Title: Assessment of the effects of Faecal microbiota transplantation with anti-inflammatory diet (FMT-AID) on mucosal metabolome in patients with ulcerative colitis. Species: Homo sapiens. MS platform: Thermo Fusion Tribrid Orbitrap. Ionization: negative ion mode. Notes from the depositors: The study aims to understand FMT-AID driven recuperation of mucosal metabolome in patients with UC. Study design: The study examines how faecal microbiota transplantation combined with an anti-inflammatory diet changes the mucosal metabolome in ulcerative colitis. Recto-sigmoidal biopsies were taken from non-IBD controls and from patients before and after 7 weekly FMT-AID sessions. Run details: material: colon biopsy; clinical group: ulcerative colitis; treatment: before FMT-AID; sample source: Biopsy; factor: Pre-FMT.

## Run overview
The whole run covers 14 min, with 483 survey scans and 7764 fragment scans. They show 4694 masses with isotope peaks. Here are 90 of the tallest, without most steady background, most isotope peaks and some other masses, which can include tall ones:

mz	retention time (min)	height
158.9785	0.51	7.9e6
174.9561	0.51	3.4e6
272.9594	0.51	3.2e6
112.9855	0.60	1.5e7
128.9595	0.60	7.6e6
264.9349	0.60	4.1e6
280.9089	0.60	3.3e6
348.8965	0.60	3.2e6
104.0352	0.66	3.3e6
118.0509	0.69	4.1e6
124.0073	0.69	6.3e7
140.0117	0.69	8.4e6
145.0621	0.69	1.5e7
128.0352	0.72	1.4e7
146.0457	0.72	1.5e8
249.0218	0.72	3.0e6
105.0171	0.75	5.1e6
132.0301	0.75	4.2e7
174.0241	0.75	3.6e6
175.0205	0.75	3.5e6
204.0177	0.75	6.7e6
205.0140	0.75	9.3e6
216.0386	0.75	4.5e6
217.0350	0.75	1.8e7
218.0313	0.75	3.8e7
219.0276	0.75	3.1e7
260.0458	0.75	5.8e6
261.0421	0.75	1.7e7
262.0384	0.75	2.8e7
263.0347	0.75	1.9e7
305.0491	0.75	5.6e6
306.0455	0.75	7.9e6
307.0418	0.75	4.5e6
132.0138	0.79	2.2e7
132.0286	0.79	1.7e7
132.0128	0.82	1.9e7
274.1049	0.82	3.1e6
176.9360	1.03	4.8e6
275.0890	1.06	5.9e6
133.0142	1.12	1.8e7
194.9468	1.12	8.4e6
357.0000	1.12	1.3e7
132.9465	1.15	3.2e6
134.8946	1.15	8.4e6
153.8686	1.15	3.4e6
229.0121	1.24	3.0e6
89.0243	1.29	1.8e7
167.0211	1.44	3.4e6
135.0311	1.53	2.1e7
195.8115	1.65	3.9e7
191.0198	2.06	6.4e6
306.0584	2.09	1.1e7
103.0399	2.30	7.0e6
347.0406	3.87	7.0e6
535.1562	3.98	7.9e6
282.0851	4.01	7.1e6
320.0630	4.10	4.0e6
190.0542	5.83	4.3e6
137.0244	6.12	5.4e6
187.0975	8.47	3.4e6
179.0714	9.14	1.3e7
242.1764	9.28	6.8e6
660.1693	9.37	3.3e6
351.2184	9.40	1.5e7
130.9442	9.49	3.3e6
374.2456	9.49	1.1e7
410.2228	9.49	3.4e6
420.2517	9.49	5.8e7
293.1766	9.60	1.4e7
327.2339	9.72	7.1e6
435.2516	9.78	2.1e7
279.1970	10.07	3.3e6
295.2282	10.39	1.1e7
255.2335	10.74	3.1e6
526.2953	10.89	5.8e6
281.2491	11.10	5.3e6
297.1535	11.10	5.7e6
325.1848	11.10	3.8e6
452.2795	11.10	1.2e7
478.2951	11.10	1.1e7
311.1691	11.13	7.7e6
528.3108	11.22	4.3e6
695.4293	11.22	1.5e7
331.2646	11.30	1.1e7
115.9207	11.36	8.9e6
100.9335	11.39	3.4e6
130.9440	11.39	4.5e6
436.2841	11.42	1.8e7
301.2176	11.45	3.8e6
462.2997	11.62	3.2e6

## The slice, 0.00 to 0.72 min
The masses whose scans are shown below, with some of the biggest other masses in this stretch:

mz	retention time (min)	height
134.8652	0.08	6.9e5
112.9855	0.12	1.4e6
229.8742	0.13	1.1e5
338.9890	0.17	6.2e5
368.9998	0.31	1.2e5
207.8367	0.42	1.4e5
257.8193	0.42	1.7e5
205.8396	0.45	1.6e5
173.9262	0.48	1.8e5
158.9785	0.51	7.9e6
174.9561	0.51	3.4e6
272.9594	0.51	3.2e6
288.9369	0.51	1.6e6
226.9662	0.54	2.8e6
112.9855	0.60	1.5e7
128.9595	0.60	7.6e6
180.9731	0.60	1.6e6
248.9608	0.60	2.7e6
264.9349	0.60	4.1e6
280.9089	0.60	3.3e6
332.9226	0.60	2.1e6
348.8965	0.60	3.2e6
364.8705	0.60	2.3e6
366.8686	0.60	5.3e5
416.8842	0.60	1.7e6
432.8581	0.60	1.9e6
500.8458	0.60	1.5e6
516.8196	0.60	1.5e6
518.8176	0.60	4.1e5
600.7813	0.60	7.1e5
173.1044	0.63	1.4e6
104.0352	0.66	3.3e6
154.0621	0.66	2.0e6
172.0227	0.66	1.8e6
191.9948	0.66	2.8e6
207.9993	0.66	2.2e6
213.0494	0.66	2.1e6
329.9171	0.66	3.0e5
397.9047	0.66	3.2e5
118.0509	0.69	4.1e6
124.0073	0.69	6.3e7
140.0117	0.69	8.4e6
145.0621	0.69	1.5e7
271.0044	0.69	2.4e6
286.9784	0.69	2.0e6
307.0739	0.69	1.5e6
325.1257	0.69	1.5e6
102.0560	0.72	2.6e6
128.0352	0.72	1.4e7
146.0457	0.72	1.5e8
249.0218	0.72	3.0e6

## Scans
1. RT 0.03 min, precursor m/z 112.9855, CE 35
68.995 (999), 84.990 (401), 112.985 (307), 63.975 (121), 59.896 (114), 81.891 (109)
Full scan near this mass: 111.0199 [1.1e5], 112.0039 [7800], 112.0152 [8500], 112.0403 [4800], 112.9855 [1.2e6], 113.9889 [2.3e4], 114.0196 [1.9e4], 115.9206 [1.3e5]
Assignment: Likely formula C2HF3O2 ([M-H]-, ion C2F3O2-). (p = 0.98). Class: Carboxylic acids and derivatives.
Peaks: m/z 68.995 CF3- loss of CO2; m/z 84.990 CF3O- loss of CO; m/z 112.985 precursor
Chance of each structure for C2HF3O2 [M-H]-: Trifluoroacetic acid, O=C(O)C(F)(F)F: 41%; 2,2-difluoro-2-hydroxyacetyl fluoride, O=C(F)C(O)(F)F: 20%; something else: 39%

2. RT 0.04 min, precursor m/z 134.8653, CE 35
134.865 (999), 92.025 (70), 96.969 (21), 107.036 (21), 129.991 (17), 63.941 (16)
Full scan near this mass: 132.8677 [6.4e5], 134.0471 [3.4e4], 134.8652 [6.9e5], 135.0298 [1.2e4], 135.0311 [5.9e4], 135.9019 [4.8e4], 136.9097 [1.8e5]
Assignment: No annotation.

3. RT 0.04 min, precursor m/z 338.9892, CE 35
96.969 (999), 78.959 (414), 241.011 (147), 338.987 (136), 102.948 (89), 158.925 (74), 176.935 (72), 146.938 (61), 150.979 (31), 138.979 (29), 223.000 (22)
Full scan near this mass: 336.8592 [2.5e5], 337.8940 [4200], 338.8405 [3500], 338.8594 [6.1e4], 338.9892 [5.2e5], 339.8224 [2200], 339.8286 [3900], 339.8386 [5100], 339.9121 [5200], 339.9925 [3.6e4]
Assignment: Likely formula C6H14O12P2 ([M-H]-, ion C6H13O12P2-). (p = 0.99). Class: Organooxygen compounds.
Peaks: m/z 78.959 O3P-; m/z 96.969 H2O4P-; m/z 241.011 C6H10O8P- loss of H3PO4; m/z 338.987 precursor

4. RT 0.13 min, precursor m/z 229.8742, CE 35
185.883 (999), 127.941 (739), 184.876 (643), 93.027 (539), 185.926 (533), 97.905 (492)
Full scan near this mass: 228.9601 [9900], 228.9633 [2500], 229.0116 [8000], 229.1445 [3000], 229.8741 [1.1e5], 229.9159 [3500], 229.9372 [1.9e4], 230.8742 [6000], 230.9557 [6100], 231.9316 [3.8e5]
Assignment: Likely inorganic or metal-containing ion. (p = 0.65)

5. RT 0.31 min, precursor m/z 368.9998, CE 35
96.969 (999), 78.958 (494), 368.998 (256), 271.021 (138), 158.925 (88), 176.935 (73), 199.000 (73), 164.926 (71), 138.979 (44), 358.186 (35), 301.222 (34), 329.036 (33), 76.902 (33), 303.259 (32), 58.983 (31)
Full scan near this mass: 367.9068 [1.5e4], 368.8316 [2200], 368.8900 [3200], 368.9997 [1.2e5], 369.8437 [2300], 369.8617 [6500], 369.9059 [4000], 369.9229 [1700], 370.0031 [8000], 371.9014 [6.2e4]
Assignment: Likely formula C7H16O13P2 ([M-H]-, ion C7H15O13P2-). (p = 0.99). Class: Organooxygen compounds.
Peaks: m/z 78.958 O3P-; m/z 96.969 H2O4P-; m/z 138.979 C2H4O5P-; m/z 199.000 C4H8O7P- loss of C3H7O6P; m/z 271.021 C7H12O9P- loss of H3PO4; m/z 368.998 precursor
Chance of each structure for C7H16O13P2 [M-H]-: sedoheptulose 1,7-bisphosphate, O=C(COP(=O)(O)O)C(O)C(O)C(O)C(O)COP(=O)(O)O: 15%; O=P(O)(O)OCC1OC(O)(COP(=O)(O)O)C(O)C(O)C1O (in silico): 9%; O=C(CO)C(O)C(O)C(O)C(O)COP(=O)(O)OP(=O)(O)O: 6%; glycero-manno-heptose 1,7-bisphosphate, O=P(O)(O)OCC(O)C1OC(OP(=O)(O)O)C(O)C(O)C1O: 4%; something else: 66%

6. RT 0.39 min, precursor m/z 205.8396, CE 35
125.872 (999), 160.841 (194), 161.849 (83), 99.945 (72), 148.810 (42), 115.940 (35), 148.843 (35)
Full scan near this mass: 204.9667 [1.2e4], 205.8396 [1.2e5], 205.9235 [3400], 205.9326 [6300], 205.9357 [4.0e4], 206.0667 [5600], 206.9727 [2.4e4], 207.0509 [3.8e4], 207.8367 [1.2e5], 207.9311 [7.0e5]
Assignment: Likely inorganic or metal-containing ion. (p = 0.80)

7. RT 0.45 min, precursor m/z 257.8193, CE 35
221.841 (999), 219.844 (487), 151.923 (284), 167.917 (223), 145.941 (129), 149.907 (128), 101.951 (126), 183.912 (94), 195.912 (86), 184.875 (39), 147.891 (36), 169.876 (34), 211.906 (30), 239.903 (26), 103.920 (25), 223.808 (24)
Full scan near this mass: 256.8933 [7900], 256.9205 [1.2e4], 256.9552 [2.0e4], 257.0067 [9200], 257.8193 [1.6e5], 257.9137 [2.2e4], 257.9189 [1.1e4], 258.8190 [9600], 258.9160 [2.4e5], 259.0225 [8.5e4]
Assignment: Likely inorganic or metal-containing ion. (p = 0.80)

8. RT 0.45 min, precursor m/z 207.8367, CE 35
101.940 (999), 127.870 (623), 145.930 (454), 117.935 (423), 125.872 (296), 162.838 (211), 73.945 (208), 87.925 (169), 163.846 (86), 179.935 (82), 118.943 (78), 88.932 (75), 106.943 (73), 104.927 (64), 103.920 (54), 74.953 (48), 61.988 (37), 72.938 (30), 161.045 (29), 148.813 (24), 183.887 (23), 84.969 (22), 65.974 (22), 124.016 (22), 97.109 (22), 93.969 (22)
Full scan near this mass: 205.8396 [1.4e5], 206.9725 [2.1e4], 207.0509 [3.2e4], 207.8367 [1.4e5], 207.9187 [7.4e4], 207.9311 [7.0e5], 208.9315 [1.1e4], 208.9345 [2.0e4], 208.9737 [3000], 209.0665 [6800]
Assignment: Likely inorganic or metal-containing ion. (p = 0.80) The spectrum may be mixed.

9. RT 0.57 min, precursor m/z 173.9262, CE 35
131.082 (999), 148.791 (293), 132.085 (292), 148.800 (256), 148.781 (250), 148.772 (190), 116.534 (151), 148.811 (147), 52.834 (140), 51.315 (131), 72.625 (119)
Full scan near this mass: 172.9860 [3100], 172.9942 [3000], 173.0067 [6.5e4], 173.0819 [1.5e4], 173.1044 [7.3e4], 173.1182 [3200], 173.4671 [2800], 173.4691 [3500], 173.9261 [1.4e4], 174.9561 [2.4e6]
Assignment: Likely inorganic or metal-containing ion. This scan alone may not settle the call. (p = 0.78)

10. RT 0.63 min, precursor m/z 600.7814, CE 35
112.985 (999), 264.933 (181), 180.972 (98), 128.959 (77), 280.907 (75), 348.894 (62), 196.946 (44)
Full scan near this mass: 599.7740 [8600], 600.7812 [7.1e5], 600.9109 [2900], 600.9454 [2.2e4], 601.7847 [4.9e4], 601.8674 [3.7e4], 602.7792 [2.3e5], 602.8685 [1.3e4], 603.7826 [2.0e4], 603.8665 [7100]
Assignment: Likely inorganic or metal-containing ion. (p = 0.80)

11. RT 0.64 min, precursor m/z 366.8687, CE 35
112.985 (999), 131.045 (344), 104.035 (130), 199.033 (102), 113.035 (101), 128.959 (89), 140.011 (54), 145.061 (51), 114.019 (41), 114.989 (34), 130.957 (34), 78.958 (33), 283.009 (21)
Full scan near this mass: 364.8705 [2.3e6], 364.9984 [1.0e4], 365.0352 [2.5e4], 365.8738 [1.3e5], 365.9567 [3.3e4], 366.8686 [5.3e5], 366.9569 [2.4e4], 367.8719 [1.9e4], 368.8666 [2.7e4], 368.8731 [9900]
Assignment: Not annotated.

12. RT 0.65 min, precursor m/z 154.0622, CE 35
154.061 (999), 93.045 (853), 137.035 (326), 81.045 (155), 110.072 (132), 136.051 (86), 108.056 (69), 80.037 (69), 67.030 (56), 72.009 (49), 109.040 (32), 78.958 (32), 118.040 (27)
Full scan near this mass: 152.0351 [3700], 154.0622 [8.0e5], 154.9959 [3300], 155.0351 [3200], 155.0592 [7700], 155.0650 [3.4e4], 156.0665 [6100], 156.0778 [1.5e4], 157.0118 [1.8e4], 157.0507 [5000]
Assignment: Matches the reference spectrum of histidine. Formula C6H9N3O2, ion [M-H]-, structure C(c1cnc[nH]1)C(N)C(=O)O. (Carboxylic acids and derivatives).
Peaks: m/z 67.030 C3H3N2- loss of C3H5NO2; m/z 72.009 C2H2NO2- loss of C4H6N2; m/z 81.045 C4H5N2- from *Cc1cnc[nH]1; m/z 93.045 C5H5N2- loss of CH3NO2; m/z 108.056 C5H6N3- loss of CH2O2; m/z 109.040 C5H5N2O- loss of CH3NO; m/z 110.072 C5H8N3- loss of CO2; m/z 118.040 C6H4N3- loss of 2 H2O; m/z 136.051 C6H6N3O- loss of H2O; m/z 137.035 C6H5N2O2- loss of NH3; m/z 154.061 precursor

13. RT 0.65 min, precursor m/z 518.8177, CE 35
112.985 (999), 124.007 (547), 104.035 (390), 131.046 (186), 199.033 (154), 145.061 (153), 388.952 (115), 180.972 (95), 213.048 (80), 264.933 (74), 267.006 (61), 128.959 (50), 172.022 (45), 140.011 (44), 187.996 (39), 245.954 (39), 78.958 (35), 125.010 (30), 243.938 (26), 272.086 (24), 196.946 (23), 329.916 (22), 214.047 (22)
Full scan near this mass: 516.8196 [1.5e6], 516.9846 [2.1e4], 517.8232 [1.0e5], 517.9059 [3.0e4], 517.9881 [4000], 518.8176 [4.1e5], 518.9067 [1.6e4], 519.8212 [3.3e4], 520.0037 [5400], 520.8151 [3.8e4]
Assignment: No confident match or formula.

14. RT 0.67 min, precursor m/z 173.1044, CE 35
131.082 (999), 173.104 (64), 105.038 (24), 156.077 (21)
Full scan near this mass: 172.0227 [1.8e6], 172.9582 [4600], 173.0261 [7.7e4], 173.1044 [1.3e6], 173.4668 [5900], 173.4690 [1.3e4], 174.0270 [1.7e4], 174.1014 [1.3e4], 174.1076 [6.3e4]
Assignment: Arginine, NC(N)=NCCCC(N)C(=O)O; C6H14N4O2, [M-H]-. No standard was run. (p = 0.92). Class: Carboxylic acids and derivatives.
Peaks: m/z 131.082 C5H11N2O2- loss of CH2N2
Chance of each structure for C6H14N4O2 [M-H]-: Arginine, NC(N)=NCCCC(N)C(=O)O: 92%; something else: 8%

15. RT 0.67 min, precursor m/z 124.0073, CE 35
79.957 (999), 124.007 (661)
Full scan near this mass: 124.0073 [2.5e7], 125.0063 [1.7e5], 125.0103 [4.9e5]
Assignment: Taurine, NCCS(=O)(=O)O; C2H7NO3S, [M-H]-. No standard was run. (p = 0.97). Class: Organic sulfonic acids and derivatives.
Chance of each structure for C2H7NO3S [M-H]-: Taurine, NCCS(=O)(=O)O: 97%; something else: 3%

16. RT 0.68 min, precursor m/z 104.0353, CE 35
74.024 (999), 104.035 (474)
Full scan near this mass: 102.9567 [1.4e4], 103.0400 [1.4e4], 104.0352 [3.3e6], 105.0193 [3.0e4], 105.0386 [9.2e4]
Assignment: SERINE, NC(CO)C(=O)O; C3H7NO3, [M-H]-. No standard was run. (p = 0.91). Class: Carboxylic acids and derivatives.
Peaks: m/z 74.024 C2H4NO2- glycinate; m/z 104.035 precursor
Chance of each structure for C3H7NO3 [M-H]-: SERINE, NC(CO)C(=O)O: 91%; something else: 9%

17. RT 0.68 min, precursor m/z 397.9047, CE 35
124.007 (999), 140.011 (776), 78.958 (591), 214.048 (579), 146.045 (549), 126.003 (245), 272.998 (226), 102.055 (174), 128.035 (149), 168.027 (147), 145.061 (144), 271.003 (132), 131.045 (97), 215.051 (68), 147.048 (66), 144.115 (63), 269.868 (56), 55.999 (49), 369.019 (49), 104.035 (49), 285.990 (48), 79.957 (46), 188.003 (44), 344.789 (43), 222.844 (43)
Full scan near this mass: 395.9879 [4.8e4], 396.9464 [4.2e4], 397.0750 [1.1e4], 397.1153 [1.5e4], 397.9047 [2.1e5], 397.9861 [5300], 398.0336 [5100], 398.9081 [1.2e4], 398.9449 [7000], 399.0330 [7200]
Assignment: Not annotated.

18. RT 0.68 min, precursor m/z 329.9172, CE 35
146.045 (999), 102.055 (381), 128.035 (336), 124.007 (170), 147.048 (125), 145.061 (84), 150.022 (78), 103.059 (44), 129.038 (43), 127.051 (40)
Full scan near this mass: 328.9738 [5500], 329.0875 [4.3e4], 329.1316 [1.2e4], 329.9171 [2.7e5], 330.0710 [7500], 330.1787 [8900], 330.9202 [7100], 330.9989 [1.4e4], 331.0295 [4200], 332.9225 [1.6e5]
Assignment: No annotation.

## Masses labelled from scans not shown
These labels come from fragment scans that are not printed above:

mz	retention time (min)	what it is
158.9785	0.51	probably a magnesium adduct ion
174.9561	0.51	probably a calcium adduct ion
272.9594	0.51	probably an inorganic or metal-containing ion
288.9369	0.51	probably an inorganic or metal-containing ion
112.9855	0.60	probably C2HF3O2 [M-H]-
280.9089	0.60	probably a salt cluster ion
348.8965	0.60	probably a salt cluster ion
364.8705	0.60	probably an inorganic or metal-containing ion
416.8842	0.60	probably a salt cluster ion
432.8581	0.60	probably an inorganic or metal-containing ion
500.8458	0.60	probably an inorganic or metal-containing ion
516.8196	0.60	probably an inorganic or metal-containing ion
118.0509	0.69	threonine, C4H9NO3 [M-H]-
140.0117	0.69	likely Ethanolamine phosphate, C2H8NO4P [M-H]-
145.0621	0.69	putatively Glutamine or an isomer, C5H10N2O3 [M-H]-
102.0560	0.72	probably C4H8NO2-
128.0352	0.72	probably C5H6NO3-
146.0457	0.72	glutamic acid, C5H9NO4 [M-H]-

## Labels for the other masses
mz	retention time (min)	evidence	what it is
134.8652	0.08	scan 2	unlabelled
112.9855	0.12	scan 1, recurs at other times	probably C2HF3O2 [M-H]- (perhaps background, or a peak's tail)
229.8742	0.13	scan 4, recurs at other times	probably an inorganic or metal-containing ion (perhaps background, or a peak's tail)
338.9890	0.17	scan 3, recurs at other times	probably C6H14O12P2 [M-H]- (perhaps background, or a peak's tail)
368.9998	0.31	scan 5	probably C7H16O13P2 [M-H]-
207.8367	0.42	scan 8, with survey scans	probably an isotope peak of 205.8396
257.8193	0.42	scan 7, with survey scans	probably an isotope peak of 255.8223
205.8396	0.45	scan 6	probably an inorganic or metal-containing ion
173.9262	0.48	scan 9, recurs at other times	probably an inorganic or metal-containing ion (perhaps background, or a peak's tail)
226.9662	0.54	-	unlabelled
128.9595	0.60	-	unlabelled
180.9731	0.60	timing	probably [M-H+HCOONa]- of the molecule that gives 112.9855 (C2HF3O2)
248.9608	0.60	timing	probably [2M+Na-2H]- of the molecule that gives 112.9855 (C2HF3O2)
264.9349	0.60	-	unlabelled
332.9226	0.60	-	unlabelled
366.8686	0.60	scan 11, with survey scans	probably an isotope peak of 364.8705
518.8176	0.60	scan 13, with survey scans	probably an isotope peak of 516.8196
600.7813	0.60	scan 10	probably an inorganic or metal-containing ion
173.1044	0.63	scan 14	Arginine, C6H14N4O2 [M-H]-
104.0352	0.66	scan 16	SERINE, C3H7NO3 [M-H]-
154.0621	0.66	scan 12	putatively histidine, C6H9N3O2 [M-H]-
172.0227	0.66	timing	probably [M-H+HCOONa]- of the molecule that gives 104.0352 (SERINE)
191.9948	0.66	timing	probably [M-H+HCOONa]- of the molecule that gives 124.0073 (Taurine)
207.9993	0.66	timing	probably [M-H+HCOONa]- of the molecule that gives 140.0117 (likely Ethanolamine phosphate)
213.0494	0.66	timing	probably [M-H+HCOONa]- of the molecule that gives 145.0621 (putatively Glutamine or an isomer)
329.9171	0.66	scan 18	unlabelled
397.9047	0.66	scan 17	unlabelled
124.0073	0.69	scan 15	Taurine, C2H7NO3S [M-H]-
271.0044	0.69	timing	probably [2M+Na-2H]- of the molecule that gives 124.0073 (Taurine)
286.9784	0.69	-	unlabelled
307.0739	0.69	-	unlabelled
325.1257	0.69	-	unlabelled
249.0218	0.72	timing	probably [2M-H]- of the molecule that gives 124.0073 (Taurine)

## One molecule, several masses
- At 0.60 min, 3 masses probably come from one molecule, C2HF3O2: 112.9855 [M-H]-, 180.9731 [M-H+HCOONa]- and 248.9608 [2M+Na-2H]-.
- At 0.66 min, 2 masses probably come from one molecule, SERINE (C3H7NO3): 104.0352 [M-H]- and 172.0227 [M-H+HCOONa]-.
- At 0.69 min, 4 masses probably come from one molecule, Taurine (C2H7NO3S): 124.0073 [M-H]-, 191.9948 [M-H+HCOONa]-, 249.0218 [2M-H]- and 271.0044 [2M+Na-2H]-.
- At 0.69 min, 2 masses probably come from one molecule, putatively Glutamine or an isomer (C5H10N2O3): 145.0621 [M-H]- and 213.0494 [M-H+HCOONa]-.
- At 0.69 min, 2 masses probably come from one molecule, likely Ethanolamine phosphate (C2H8NO4P): 140.0117 [M-H]- and 207.9993 [M-H+HCOONa]-.